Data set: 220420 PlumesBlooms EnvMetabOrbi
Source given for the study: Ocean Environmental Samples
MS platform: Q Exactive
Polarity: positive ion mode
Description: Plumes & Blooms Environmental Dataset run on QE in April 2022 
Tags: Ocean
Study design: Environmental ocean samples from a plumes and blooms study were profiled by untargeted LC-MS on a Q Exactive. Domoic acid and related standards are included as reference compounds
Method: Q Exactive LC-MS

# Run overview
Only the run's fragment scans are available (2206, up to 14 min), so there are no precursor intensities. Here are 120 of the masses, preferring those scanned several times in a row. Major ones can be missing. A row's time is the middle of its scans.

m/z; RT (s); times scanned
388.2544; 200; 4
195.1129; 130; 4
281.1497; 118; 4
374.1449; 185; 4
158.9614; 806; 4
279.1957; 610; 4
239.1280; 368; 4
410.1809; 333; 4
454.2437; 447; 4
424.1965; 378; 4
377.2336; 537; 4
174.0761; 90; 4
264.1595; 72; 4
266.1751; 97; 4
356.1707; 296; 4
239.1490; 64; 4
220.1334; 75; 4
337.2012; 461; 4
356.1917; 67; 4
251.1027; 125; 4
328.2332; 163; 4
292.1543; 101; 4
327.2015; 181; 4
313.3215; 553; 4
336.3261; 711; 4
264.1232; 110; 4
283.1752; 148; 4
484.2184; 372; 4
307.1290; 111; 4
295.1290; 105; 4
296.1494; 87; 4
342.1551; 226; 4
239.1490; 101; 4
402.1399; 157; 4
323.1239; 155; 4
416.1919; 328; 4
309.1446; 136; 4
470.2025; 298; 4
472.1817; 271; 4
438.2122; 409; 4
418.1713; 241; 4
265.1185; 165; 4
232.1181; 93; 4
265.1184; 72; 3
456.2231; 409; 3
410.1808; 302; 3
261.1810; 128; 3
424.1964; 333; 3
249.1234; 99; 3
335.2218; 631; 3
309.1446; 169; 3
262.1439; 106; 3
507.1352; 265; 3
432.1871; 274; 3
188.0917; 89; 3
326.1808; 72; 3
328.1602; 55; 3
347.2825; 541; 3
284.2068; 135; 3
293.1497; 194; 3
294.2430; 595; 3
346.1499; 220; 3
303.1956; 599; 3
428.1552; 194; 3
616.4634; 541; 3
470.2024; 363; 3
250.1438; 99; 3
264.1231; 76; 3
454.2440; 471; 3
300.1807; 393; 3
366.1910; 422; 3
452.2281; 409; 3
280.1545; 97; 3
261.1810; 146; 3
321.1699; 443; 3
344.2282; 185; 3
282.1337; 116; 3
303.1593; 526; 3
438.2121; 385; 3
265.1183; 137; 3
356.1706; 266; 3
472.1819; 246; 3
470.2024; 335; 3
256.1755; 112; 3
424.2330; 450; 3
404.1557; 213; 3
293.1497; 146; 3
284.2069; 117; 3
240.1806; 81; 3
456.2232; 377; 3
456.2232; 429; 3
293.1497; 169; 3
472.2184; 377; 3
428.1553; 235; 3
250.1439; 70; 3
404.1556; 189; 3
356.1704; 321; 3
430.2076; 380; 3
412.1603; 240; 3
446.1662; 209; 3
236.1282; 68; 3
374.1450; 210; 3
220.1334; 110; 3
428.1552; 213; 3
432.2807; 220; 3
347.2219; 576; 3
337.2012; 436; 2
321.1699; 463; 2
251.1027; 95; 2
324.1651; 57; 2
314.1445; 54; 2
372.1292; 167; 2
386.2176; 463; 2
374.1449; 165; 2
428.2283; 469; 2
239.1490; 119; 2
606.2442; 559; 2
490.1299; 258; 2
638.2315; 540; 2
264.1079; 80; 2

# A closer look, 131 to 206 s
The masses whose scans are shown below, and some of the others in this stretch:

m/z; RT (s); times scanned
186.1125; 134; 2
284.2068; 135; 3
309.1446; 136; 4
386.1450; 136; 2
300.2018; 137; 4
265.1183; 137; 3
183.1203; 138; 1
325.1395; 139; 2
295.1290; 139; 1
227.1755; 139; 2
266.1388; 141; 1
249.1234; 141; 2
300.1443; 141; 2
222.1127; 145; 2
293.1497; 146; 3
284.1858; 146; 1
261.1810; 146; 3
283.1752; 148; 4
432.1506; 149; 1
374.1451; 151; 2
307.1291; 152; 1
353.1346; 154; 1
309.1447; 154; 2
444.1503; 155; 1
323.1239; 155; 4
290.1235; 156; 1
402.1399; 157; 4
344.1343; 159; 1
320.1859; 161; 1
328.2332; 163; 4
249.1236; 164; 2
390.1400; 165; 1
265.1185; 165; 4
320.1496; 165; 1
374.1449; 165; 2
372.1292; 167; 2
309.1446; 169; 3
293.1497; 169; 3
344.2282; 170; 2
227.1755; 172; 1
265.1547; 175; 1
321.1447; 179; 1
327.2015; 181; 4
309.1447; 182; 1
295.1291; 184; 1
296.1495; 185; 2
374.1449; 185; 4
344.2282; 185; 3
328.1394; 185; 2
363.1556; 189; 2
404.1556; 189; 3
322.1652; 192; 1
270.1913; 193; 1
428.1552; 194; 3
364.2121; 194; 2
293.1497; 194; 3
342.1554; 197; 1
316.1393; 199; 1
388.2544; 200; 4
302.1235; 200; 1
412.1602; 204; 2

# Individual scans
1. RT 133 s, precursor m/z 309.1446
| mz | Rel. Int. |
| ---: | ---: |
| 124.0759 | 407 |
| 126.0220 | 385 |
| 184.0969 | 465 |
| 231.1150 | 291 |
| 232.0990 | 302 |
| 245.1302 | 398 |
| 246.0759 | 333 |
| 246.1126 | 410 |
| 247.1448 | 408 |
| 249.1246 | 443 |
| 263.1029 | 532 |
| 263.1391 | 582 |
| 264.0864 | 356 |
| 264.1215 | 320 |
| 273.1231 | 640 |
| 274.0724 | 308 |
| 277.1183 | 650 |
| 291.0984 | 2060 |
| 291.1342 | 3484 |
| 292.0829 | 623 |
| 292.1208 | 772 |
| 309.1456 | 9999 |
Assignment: Ion formula C15H21N2O5+; adduct and structure open.
Assigned peaks: 124.0759 C7H10NO+; 184.0969 C9H14NO3+; 246.0759 C13H12NO4+; 246.1126 C14H16NO3+ loss of CH5NO2; 247.1448 C14H19N2O2+ loss of CH2O3; 249.1246 C13H17N2O3+ loss of C2H4O2; 263.1029 C13H15N2O4+ loss of C2H6O; 263.1391 C14H19N2O3+ loss of CH2O2; 264.0864 C13H14NO5+ loss of C2H7N; 273.1231 C15H17N2O3+ loss of 2 H2O; 277.1183 C14H17N2O4+ loss of CH4O; 291.1342 C15H19N2O4+ loss of H2O; 309.1456 precursor

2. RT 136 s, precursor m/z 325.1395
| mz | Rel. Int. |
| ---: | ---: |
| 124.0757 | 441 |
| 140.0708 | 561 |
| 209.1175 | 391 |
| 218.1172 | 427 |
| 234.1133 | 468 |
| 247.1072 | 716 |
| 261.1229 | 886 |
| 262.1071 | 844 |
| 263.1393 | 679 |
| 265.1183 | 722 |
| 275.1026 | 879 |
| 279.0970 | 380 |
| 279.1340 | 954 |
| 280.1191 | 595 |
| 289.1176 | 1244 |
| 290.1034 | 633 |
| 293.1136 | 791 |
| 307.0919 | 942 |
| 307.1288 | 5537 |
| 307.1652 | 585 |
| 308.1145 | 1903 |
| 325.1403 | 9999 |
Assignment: Ion formula C15H21N2O6+; adduct and structure open.
Assigned peaks: 124.0757 C7H10NO+; 140.0708 C7H10NO2+; 209.1175 C12H17O3+; 218.1172 C13H16NO2+; 234.1133 C13H16NO3+ loss of C2H5NO3; 247.1072 C13H15N2O3+ loss of C2H6O3; 261.1229 C14H17N2O3+ loss of CH2O2 + H2O; 262.1071 C14H16NO4+ loss of CH5NO2; 263.1393 C14H19N2O3+ loss of CH2O3; 265.1183 C13H17N2O4+ loss of C2H4O2; 275.1026 C14H15N2O4+; 279.0970 C13H15N2O5+ loss of C2H6O; 279.1340 C14H19N2O4+ loss of CH2O2; 280.1191 C14H18NO5+ loss of CH3NO; 290.1034 C15H16NO5+ loss of H2O + NH3; 293.1136 C14H17N2O5+ loss of CH4O; 307.1288 C15H19N2O5+ loss of H2O; 325.1403 precursor

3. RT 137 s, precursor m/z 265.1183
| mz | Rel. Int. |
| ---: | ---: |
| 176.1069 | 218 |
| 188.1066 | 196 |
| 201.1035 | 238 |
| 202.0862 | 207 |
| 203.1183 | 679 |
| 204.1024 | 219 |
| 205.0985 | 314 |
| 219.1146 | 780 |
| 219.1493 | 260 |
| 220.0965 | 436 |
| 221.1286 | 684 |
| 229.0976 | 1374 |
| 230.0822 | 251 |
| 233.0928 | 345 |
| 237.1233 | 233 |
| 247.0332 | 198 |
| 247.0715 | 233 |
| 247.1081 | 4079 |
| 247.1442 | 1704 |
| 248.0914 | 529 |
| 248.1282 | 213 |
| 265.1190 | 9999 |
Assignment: Ion formula C13H17N2O4+; adduct and structure open.
Assigned peaks: 176.1069 C11H14NO+ loss of C2H3NO3; 188.1066 C12H14NO+ loss of CH3NO3; 202.0862 C12H12NO2+ loss of CH5NO2; 203.1183 C12H15N2O+ loss of CH2O3; 204.1024 C12H14NO2+ loss of CH3NO2; 220.0965 C12H14NO3+ loss of CH3NO; 221.1286 C12H17N2O2+ loss of CO2; 229.0976 C13H13N2O2+ loss of 2 H2O; 230.0822 C13H12NO3+ loss of H2O + NH3; 233.0928 C12H13N2O3+ loss of CH4O; 237.1233 C12H17N2O3+ loss of CO; 247.1081 C13H15N2O3+ loss of H2O; 248.0914 C13H14NO4+ loss of NH3; 265.1190 precursor

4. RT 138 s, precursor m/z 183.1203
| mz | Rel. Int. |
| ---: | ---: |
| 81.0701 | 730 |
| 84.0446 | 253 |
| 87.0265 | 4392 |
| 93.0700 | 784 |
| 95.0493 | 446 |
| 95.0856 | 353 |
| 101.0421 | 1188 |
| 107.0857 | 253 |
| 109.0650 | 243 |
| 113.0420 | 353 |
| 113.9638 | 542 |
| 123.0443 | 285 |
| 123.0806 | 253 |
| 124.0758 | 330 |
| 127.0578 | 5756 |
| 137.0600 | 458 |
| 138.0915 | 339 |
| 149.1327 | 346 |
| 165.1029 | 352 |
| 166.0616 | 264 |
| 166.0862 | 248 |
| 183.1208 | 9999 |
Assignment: Tentative composition C11H19S+.
Assigned peaks: 81.0701 C6H9+; 87.0265 C4H7S+ loss of C7H12; 93.0700 C7H9+ loss of C4H10S; 95.0856 C7H11+ loss of C4H8S; 101.0421 C5H9S+ loss of C6H10; 107.0857 C8H11+ loss of C3H8S; 113.0420 C6H9S+ loss of C5H10; 127.0578 C7H11S+ loss of C4H8; 149.1327 C11H17+ loss of H2S; 183.1208 precursor

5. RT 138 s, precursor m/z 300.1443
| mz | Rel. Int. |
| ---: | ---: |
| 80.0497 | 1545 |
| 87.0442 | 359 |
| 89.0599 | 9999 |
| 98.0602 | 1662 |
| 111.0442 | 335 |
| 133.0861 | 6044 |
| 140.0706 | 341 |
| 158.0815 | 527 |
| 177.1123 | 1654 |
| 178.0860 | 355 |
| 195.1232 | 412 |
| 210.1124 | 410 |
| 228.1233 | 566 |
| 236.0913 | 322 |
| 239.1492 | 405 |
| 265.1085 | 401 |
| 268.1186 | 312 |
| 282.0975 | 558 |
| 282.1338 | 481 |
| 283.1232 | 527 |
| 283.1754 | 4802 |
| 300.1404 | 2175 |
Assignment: Ion formula C14H22NO6+; adduct and structure open.
Assigned peaks: 80.0497 C5H6N+; 89.0599 C4H9O2+; 98.0602 C5H8NO+; 133.0861 C6H13O3+; 158.0815 C7H12NO3+; 177.1123 C8H17O4+; 195.1232 C8H19O5+; 210.1124 C11H16NO3+ loss of C3H6O3; 228.1233 C11H18NO4+ loss of C3H4O2; 282.1338 C14H20NO5+ loss of H2O

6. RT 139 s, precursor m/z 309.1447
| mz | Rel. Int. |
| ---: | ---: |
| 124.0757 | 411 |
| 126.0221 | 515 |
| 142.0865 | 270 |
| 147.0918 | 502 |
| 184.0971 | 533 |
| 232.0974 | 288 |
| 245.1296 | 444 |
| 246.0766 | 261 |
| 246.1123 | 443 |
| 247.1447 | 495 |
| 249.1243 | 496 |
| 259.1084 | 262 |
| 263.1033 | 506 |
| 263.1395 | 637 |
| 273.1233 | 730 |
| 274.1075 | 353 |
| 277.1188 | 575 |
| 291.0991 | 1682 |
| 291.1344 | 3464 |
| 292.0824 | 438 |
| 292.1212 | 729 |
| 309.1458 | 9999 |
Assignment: Ion formula C15H21N2O5+; adduct and structure open.
Assigned peaks: 124.0757 C7H10NO+; 142.0865 C7H12NO2+; 147.0918 C9H11N2+; 184.0971 C9H14NO3+; 232.0974 C13H14NO3+ loss of C2H7NO2; 245.1296 C14H17N2O2+ loss of CH2O2 + H2O; 246.0766 C13H12NO4+; 246.1123 C14H16NO3+ loss of CH5NO2; 247.1447 C14H19N2O2+ loss of CH2O3; 249.1243 C13H17N2O3+ loss of C2H4O2; 259.1084 C14H15N2O3+; 263.1033 C13H15N2O4+ loss of C2H6O; 263.1395 C14H19N2O3+ loss of CH2O2; 273.1233 C15H17N2O3+ loss of 2 H2O; 274.1075 C15H16NO4+ loss of H2O + NH3; 277.1188 C14H17N2O4+ loss of CH4O; 291.1344 C15H19N2O4+ loss of H2O; 309.1458 precursor

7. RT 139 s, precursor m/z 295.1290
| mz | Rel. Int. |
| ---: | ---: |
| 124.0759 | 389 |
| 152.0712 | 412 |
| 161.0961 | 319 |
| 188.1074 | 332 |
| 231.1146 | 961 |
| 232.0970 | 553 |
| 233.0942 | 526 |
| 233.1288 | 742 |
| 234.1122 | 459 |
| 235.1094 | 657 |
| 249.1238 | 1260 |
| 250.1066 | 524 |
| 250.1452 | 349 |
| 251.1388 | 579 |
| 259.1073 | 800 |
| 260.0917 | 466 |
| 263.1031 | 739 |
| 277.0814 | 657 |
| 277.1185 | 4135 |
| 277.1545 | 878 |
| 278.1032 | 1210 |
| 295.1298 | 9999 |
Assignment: Ion formula C14H19N2O5+; adduct and structure open.
Assigned peaks: 124.0759 C7H10NO+; 152.0712 C8H10NO2+; 161.0961 C11H13O+; 188.1074 C12H14NO+; 232.0970 C13H14NO3+ loss of CH5NO2; 233.1288 C13H17N2O2+ loss of CH2O3; 234.1122 C13H16NO3+ loss of CH3NO2; 249.1238 C13H17N2O3+ loss of CH2O2; 251.1388 C13H19N2O3+ loss of CO2; 259.1073 C14H15N2O3+ loss of 2 H2O; 260.0917 C14H14NO4+ loss of H2O + NH3; 263.1031 C13H15N2O4+ loss of CH4O; 277.1185 C14H17N2O4+ loss of H2O; 278.1032 C14H16NO5+ loss of NH3; 295.1298 precursor

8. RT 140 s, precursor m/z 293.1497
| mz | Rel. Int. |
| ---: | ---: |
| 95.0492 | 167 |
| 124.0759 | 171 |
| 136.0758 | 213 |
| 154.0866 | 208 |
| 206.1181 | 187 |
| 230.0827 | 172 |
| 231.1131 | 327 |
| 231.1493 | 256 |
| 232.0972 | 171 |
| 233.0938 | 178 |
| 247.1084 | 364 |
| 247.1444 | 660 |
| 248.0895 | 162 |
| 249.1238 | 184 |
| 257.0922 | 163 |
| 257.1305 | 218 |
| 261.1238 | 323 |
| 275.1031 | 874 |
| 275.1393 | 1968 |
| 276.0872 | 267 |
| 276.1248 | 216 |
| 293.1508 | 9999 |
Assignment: Ion formula C15H21N2O4+; adduct and structure open.
Assigned peaks: 95.0492 C6H7O+; 124.0759 C7H10NO+; 136.0758 C8H10NO+; 154.0866 C8H12NO2+; 206.1181 C12H16NO2+ loss of C3H5NO2; 231.1131 C13H15N2O2+ loss of C2H6O2; 231.1493 C14H19N2O+ loss of CH2O3; 232.0972 C13H14NO3+ loss of C2H7NO; 247.1084 C13H15N2O3+ loss of C2H6O; 247.1444 C14H19N2O2+ loss of CH2O2; 249.1238 C13H17N2O3+ loss of C2H4O; 261.1238 C14H17N2O3+ loss of CH4O; 275.1393 C15H19N2O3+ loss of H2O; 293.1508 precursor

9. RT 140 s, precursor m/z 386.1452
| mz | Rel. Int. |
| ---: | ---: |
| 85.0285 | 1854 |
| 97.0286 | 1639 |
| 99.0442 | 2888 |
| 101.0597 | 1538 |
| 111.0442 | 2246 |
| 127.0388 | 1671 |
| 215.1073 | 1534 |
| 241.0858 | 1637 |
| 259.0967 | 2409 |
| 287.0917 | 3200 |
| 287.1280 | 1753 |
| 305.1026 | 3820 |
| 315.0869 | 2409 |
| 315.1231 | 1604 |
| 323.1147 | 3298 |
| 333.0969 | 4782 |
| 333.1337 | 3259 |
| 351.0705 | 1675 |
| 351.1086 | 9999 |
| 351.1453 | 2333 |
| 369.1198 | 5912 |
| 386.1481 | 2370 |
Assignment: Likely formula C17H20O9 ([M+NH4]+, ion C17H24NO9+).
Assigned peaks: 85.0285 C4H5O2+; 97.0286 C5H5O2+; 99.0442 C5H7O2+; 101.0597 C5H9O2+; 111.0442 C6H7O2+; 127.0388 C6H7O3+; 215.1073 C14H15O2+; 241.0858 C15H13O3+; 259.0967 C15H15O4+; 287.0917 C16H15O5+; 305.1026 C16H17O6+; 315.0869 C17H15O6+; 333.0969 C17H17O7+ loss of 2 H2O + NH3; 351.1086 C17H19O8+ loss of H2O + NH3; 386.1481 precursor

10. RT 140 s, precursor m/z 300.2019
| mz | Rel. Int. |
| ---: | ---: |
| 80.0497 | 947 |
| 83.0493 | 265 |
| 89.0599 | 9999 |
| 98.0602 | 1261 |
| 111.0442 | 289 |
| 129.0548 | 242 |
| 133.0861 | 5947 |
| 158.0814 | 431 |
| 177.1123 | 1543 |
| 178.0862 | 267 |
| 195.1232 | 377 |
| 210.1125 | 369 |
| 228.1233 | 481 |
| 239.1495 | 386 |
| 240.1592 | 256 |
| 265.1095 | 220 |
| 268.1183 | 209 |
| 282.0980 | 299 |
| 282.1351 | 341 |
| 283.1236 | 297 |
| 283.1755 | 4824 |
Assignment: Best structure, with high confidence: Hexaethylene glycol, OCCOCCOCCOCCOCCOCCO (C12H26O7, [M+NH4]+). Class: Organooxygen compounds.
Candidates for C12H26O7 [M+NH4]+, with the chance of each: Hexaethylene glycol, OCCOCCOCCOCCOCCOCCO (0.93); other (0.07)
Assigned peaks: 89.0599 C4H9O2+; 133.0861 C6H13O3+; 158.0814 C7H12NO3+; 283.1755 C12H27O7+ loss of NH3

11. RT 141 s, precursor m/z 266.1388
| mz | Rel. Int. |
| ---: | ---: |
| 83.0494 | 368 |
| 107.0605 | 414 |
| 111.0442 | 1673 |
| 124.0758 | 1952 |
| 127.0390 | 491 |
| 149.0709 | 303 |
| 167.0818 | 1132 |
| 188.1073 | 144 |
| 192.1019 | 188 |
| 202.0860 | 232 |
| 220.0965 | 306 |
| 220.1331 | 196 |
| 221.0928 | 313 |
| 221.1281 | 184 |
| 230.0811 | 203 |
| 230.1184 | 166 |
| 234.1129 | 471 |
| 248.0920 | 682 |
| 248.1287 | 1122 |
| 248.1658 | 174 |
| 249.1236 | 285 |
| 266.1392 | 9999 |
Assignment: Tentative composition C14H20NO4+.
Assigned peaks: 83.0494 C5H7O+; 111.0442 C6H7O2+; 124.0758 C7H10NO+; 127.0390 C6H7O3+; 188.1073 C12H14NO+ loss of C2H6O3; 192.1019 C11H14NO2+ loss of C3H6O2; 202.0860 C12H12NO2+; 220.0965 C12H14NO3+ loss of C2H6O; 220.1331 C13H18NO2+ loss of CH2O2; 230.1184 C14H16NO2+ loss of 2 H2O; 234.1129 C13H16NO3+ loss of CH4O; 248.1287 C14H18NO3+ loss of H2O; 266.1392 precursor

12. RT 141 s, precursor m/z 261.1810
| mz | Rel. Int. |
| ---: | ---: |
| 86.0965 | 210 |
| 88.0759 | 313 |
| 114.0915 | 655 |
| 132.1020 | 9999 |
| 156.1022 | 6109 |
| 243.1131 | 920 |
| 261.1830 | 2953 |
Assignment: Ion formula C12H25N2O4+; adduct and structure open.
Assigned peaks: 114.0915 C6H12NO+; 132.1020 C6H14NO2+; 156.1022 C8H14NO2+; 261.1830 precursor

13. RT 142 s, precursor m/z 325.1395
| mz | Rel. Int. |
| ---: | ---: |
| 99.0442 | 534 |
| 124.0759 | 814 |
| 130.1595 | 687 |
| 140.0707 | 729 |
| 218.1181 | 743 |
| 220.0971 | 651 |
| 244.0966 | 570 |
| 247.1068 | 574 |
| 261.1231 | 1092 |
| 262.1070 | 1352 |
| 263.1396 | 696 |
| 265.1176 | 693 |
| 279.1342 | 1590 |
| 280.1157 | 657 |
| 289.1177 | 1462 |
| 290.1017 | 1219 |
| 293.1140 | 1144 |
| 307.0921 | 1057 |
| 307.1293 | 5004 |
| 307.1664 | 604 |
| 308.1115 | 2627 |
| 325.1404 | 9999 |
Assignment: Ion formula C15H21N2O6+; adduct and structure open.
Assigned peaks: 99.0442 C5H7O2+; 124.0759 C7H10NO+; 140.0707 C7H10NO2+; 218.1181 C13H16NO2+; 220.0971 C12H14NO3+; 244.0966 C14H14NO3+; 261.1231 C14H17N2O3+ loss of CH2O2 + H2O; 262.1070 C14H16NO4+ loss of CH5NO2; 263.1396 C14H19N2O3+ loss of CH2O3; 265.1176 C13H17N2O4+ loss of C2H4O2; 279.1342 C14H19N2O4+ loss of CH2O2; 289.1177 C15H17N2O4+ loss of 2 H2O; 290.1017 C15H16NO5+ loss of H2O + NH3; 293.1140 C14H17N2O5+ loss of CH4O; 307.1293 C15H19N2O5+ loss of H2O; 325.1404 precursor

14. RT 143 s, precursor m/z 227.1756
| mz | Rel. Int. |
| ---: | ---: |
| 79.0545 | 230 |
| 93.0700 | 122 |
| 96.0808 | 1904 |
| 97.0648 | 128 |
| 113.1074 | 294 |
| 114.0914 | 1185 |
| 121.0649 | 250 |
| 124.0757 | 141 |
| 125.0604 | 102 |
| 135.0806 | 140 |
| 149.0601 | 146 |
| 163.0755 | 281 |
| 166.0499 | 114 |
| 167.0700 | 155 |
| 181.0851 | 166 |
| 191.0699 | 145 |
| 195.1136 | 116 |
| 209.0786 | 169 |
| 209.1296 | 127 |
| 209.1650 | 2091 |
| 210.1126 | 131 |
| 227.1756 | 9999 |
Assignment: Ion formula C12H23N2O2+; adduct and structure open.
Assigned peaks: 79.0545 C6H7+; 93.0700 C7H9+; 96.0808 C6H10N+; 97.0648 C6H9O+; 113.1074 C6H13N2+; 114.0914 C6H12NO+; 121.0649 C8H9O+; 124.0757 C7H10NO+; 125.0604 C7H9O2+; 135.0806 C9H11O+; 209.1650 C12H21N2O+ loss of H2O; 227.1756 precursor

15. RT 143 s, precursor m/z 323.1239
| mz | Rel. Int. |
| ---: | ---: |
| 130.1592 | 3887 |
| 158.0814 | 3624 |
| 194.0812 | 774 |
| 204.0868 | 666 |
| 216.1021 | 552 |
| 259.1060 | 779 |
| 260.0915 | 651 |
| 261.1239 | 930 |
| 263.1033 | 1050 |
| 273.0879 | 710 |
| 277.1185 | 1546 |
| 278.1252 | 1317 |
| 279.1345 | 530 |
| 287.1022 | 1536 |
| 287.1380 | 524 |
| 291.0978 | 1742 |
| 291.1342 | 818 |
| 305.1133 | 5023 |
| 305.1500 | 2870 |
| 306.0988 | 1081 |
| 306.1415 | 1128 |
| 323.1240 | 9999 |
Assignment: Ion formula C15H19N2O6+; adduct and structure open.
Assigned peaks: 158.0814 C7H12NO3+; 194.0812 C10H12NO3+; 204.0868 C8H14NO5+; 216.1021 C13H14NO2+; 259.1060 C11H17NO6+•; 260.0915 C14H14NO4+ loss of CH5NO2; 261.1239 C14H17N2O3+ loss of CH2O3; 263.1033 C13H15N2O4+ loss of C2H4O2; 273.0879 C14H13N2O4+; 277.1185 C14H17N2O4+ loss of CH2O2; 279.1345 C14H19N2O4+ loss of CO2; 287.1022 C15H15N2O4+ loss of 2 H2O; 291.0978 C14H15N2O5+ loss of CH4O; 305.1133 C15H17N2O5+ loss of H2O; 323.1240 precursor

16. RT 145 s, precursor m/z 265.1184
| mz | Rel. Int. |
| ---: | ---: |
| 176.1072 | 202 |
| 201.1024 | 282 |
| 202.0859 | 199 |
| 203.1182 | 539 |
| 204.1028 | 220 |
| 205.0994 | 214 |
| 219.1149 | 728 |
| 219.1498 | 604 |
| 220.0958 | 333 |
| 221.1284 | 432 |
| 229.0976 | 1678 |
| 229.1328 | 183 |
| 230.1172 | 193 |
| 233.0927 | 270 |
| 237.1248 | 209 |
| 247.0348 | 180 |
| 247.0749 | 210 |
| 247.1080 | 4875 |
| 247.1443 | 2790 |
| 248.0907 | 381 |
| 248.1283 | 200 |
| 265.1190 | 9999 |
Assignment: Ion formula C13H17N2O4+; adduct and structure open.
Assigned peaks: 176.1072 C11H14NO+ loss of C2H3NO3; 201.1024 C12H13N2O+ loss of CH2O2 + H2O; 202.0859 C12H12NO2+ loss of CH5NO2; 203.1182 C12H15N2O+ loss of CH2O3; 204.1028 C12H14NO2+ loss of CH3NO2; 221.1284 C12H17N2O2+ loss of CO2; 229.0976 C13H13N2O2+ loss of 2 H2O; 233.0927 C12H13N2O3+ loss of CH4O; 247.1080 C13H15N2O3+ loss of H2O; 265.1190 precursor

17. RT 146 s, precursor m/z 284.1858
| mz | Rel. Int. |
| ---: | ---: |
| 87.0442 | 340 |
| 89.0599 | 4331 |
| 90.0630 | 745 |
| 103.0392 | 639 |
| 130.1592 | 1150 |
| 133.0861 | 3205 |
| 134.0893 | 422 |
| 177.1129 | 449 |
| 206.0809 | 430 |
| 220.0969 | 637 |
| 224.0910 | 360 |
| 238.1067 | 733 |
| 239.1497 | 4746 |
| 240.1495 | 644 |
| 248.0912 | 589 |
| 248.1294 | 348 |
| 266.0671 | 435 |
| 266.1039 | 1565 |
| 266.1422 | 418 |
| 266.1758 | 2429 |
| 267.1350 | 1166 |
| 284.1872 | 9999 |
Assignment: Tentative composition C15H26NO4+.
Assigned peaks: 87.0442 C4H7O2+; 103.0392 C4H7O3+; 130.1592 C8H20N+; 266.1758 C15H24NO3+ loss of H2O; 284.1872 precursor

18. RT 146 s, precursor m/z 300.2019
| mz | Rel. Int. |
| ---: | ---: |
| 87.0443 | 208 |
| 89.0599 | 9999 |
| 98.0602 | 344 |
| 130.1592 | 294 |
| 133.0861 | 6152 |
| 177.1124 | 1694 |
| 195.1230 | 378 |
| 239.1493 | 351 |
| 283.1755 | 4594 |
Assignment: Best structure, with high confidence: Hexaethylene glycol, OCCOCCOCCOCCOCCOCCO (C12H26O7, [M+NH4]+). Class: Organooxygen compounds.
Candidates for C12H26O7 [M+NH4]+, with the chance of each: Hexaethylene glycol, OCCOCCOCCOCCOCCOCCO (0.95); other (0.05)
Assigned peaks: 89.0599 C4H9O2+; 133.0861 C6H13O3+; 283.1755 C12H27O7+ loss of NH3

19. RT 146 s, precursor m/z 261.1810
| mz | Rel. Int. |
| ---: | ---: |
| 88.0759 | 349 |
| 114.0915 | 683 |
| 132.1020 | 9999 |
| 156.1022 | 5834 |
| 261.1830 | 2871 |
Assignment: Ion formula C12H25N2O4+; adduct and structure open.
Assigned peaks: 114.0915 C6H12NO+; 132.1020 C6H14NO2+; 156.1022 C8H14NO2+; 261.1830 precursor

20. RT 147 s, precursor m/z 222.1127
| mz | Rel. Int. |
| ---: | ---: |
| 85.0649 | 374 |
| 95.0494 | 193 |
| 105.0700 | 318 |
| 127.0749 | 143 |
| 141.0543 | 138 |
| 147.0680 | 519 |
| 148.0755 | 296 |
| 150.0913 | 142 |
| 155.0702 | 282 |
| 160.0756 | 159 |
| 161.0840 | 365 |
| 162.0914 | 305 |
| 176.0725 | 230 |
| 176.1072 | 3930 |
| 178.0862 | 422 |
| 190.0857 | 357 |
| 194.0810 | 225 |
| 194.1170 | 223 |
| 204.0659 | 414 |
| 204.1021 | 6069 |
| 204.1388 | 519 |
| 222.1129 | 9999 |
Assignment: Likely formula C12H15NO3 ([M+H]+, ion C12H16NO3+).
Assigned peaks: 85.0649 C5H9O+; 105.0700 C8H9+; 148.0755 C9H10NO+ loss of C3H6O2; 155.0702 C8H11O3+ loss of C4H5N; 162.0914 C10H12NO+ loss of C2H4O2; 176.1072 C11H14NO+ loss of CH2O2; 178.0862 C10H12NO2+ loss of C2H4O; 190.0857 C11H12NO2+ loss of CH4O; 204.1021 C12H14NO2+ loss of H2O; 222.1129 precursor

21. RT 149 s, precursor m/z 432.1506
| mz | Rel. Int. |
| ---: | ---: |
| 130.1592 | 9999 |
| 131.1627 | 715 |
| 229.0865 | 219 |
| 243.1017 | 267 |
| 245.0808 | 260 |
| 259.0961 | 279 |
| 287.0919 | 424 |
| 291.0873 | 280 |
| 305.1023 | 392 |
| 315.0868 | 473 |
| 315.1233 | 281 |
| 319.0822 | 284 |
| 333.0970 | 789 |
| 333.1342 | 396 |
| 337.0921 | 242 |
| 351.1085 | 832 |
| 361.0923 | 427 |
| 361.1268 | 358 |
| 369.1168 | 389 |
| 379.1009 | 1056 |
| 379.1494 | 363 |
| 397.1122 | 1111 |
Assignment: Tentative composition C18H26NO11+. Another ion of the same compound would help confirm this.
Assigned peaks: 130.1592 C8H20N+; 287.0919 C16H15O5+; 315.0868 C17H15O6+; 333.0970 C17H17O7+; 351.1085 C17H19O8+; 361.0923 C18H17O8+; 397.1122 C18H21O10+ loss of H2O + NH3

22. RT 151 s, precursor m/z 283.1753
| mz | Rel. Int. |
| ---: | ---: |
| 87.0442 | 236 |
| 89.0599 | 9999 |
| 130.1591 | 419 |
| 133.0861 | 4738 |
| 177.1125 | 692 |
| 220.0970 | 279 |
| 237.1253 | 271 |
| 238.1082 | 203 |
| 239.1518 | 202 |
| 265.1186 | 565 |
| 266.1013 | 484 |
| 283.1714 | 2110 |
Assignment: Putatively Hexaethylene glycol (C12H26O7, [M+H]+): OCCOCCOCCOCCOCCOCCO. Belongs to Organooxygen compounds.
Assigned peaks: 87.0442 C4H7O2+; 89.0599 C4H9O2+; 133.0861 C6H13O3+; 177.1125 C8H17O4+

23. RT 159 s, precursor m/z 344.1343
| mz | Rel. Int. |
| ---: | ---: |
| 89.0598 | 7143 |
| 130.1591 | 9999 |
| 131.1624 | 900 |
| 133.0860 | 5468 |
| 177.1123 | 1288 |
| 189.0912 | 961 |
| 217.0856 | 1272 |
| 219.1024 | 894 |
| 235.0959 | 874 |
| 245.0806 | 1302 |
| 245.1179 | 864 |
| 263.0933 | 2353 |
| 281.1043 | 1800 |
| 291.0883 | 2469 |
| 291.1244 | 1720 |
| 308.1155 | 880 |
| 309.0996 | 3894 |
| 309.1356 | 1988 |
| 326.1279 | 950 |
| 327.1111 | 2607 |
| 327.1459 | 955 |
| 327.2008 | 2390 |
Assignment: Ion formula C15H22NO8+; adduct and structure open. This scan alone may not settle the call.

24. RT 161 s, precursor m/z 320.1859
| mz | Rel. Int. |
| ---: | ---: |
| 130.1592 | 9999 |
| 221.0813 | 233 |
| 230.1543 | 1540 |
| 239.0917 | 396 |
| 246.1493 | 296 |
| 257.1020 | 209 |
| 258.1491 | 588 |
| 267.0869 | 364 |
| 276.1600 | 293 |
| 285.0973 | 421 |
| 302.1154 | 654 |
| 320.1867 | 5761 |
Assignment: Likely formula C18H25NO4 ([M+H]+, ion C18H26NO4+).
Assigned peaks: 130.1592 C8H20N+; 230.1543 C15H20NO+ loss of C3H6O3; 258.1491 C16H20NO2+ loss of C2H6O2; 320.1867 precursor

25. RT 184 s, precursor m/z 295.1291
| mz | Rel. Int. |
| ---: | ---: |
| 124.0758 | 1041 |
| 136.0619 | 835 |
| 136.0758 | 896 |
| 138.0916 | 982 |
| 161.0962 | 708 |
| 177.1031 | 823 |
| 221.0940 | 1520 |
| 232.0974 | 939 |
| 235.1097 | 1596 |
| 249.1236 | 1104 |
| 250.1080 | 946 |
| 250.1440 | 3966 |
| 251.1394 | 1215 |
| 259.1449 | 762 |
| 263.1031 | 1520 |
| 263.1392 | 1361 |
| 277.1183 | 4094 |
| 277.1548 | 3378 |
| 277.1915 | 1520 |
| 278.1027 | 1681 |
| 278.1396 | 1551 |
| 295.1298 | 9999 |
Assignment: Tentative composition C14H19N2O5+.
Assigned peaks: 124.0758 C7H10NO+; 136.0758 C8H10NO+; 138.0916 C8H12NO+; 161.0962 C11H13O+; 177.1031 C10H13N2O+; 232.0974 C13H14NO3+ loss of CH5NO2; 249.1236 C13H17N2O3+ loss of CH2O2; 250.1080 C13H16NO4+ loss of CH3NO; 251.1394 C13H19N2O3+ loss of CO2; 263.1031 C13H15N2O4+ loss of CH4O; 277.1183 C14H17N2O4+ loss of H2O; 278.1027 C14H16NO5+ loss of NH3; 295.1298 precursor

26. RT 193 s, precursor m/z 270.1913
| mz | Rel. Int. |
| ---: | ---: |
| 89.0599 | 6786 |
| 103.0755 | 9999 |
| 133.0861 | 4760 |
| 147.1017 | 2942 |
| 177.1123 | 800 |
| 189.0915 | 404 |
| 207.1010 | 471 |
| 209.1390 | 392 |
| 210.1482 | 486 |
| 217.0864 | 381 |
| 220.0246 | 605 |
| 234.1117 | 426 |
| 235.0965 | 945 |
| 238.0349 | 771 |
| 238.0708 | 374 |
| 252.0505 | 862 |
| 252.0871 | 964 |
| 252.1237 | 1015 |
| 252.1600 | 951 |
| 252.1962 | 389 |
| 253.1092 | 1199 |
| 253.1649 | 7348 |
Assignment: Tentatively 2,5,8,11,14-Pentaoxahexadecan-16-ol, COCCOCCOCCOCCOCCO (C11H24O6, [M+NH4]+).
Candidates for C11H24O6 [M+NH4]+, with the chance of each: 2,5,8,11,14-Pentaoxahexadecan-16-ol, COCCOCCOCCOCCOCCO (0.66); other (0.34)
Assigned peaks: 89.0599 C4H9O2+; 103.0755 C5H11O2+; 133.0861 C6H13O3+; 147.1017 C7H15O3+; 177.1123 C8H17O4+; 253.1649 C11H25O6+ loss of NH3

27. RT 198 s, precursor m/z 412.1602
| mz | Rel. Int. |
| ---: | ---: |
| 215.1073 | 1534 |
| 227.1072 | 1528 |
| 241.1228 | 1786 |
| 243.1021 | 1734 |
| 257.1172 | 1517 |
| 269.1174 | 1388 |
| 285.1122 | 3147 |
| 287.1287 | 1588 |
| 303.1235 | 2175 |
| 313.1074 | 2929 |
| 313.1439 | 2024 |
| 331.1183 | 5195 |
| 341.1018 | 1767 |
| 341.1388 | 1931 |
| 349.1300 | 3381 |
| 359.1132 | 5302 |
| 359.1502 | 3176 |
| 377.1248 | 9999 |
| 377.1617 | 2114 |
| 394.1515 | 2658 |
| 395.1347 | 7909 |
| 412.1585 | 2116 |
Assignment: Likely formula C19H22O9 ([M+NH4]+, ion C19H26NO9+).
Assigned peaks: 215.1073 C14H15O2+; 227.1072 C15H15O2+; 241.1228 C16H17O2+; 243.1021 C15H15O3+; 257.1172 C16H17O3+; 269.1174 C17H17O3+; 285.1122 C17H17O4+; 287.1287 C17H19O4+; 303.1235 C17H19O5+; 313.1074 C18H17O5+; 331.1183 C18H19O6+; 341.1018 C19H17O6+; 359.1132 C19H19O7+ loss of 2 H2O + NH3; 395.1347 C19H23O9+ loss of NH3; 412.1585 precursor

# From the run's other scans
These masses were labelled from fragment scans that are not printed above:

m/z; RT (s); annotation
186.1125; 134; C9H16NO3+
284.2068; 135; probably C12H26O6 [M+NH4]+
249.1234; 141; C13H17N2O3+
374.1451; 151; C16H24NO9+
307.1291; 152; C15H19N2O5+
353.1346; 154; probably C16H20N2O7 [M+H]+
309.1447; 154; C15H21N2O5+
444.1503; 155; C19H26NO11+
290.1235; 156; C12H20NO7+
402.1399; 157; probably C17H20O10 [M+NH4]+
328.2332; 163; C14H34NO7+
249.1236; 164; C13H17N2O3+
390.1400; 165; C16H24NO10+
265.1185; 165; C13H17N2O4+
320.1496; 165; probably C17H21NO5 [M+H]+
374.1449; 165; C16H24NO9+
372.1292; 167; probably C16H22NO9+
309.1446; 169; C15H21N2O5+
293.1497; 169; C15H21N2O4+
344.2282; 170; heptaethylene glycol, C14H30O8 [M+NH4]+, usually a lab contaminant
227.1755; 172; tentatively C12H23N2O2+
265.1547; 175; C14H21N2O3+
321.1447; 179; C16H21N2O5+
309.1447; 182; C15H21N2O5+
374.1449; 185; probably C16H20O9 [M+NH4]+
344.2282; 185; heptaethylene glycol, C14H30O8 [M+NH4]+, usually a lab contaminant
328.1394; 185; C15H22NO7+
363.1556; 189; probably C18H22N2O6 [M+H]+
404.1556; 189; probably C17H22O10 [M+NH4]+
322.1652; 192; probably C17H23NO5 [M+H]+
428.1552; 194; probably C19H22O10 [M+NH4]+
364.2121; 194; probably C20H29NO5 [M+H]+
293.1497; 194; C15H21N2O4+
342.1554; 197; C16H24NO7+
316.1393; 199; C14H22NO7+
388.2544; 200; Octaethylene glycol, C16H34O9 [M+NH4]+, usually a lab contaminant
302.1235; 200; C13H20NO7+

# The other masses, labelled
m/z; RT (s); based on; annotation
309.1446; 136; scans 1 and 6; C15H21N2O5+
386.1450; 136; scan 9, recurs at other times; probably C17H20O9 [M+NH4]+ (perhaps background, or a peak's tail)
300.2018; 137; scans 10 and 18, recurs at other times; Hexaethylene glycol, C12H26O7 [M+NH4]+, usually a lab contaminant (perhaps background, or a peak's tail)
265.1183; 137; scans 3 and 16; C13H17N2O4+
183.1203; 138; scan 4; tentatively C11H19S+
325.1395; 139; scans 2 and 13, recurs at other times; C15H21N2O6+ (perhaps background, or a peak's tail)
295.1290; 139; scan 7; C14H19N2O5+
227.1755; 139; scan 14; C12H23N2O2+
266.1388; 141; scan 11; tentatively C14H20NO4+
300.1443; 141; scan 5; C14H22NO6+
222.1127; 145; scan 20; probably C12H15NO3 [M+H]+
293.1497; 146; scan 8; C15H21N2O4+
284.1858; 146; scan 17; tentatively C15H26NO4+
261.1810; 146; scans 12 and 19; C12H25N2O4+
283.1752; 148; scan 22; putatively Hexaethylene glycol, C12H26O7 [M+H]+, usually a lab contaminant
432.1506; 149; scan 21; tentatively C18H26NO11+
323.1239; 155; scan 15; C15H19N2O6+
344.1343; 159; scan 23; probably C15H22NO8+
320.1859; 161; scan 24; probably C18H25NO4 [M+H]+
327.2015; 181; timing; probably [M+H]+ of the molecule that gives 344.2282 (heptaethylene glycol), usually a lab contaminant
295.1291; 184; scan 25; tentatively C14H19N2O5+
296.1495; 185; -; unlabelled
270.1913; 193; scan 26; tentatively 2,5,8,11,14-Pentaoxahexadecan-16-ol, C11H24O6 [M+NH4]+, usually a lab contaminant
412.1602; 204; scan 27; probably C19H22O9 [M+NH4]+

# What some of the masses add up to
- At 185 s, 2 masses probably come from one molecule, heptaethylene glycol (C14H30O8), usually a lab contaminant: 344.2282 [M+NH4]+ and 327.2015 [M+H]+.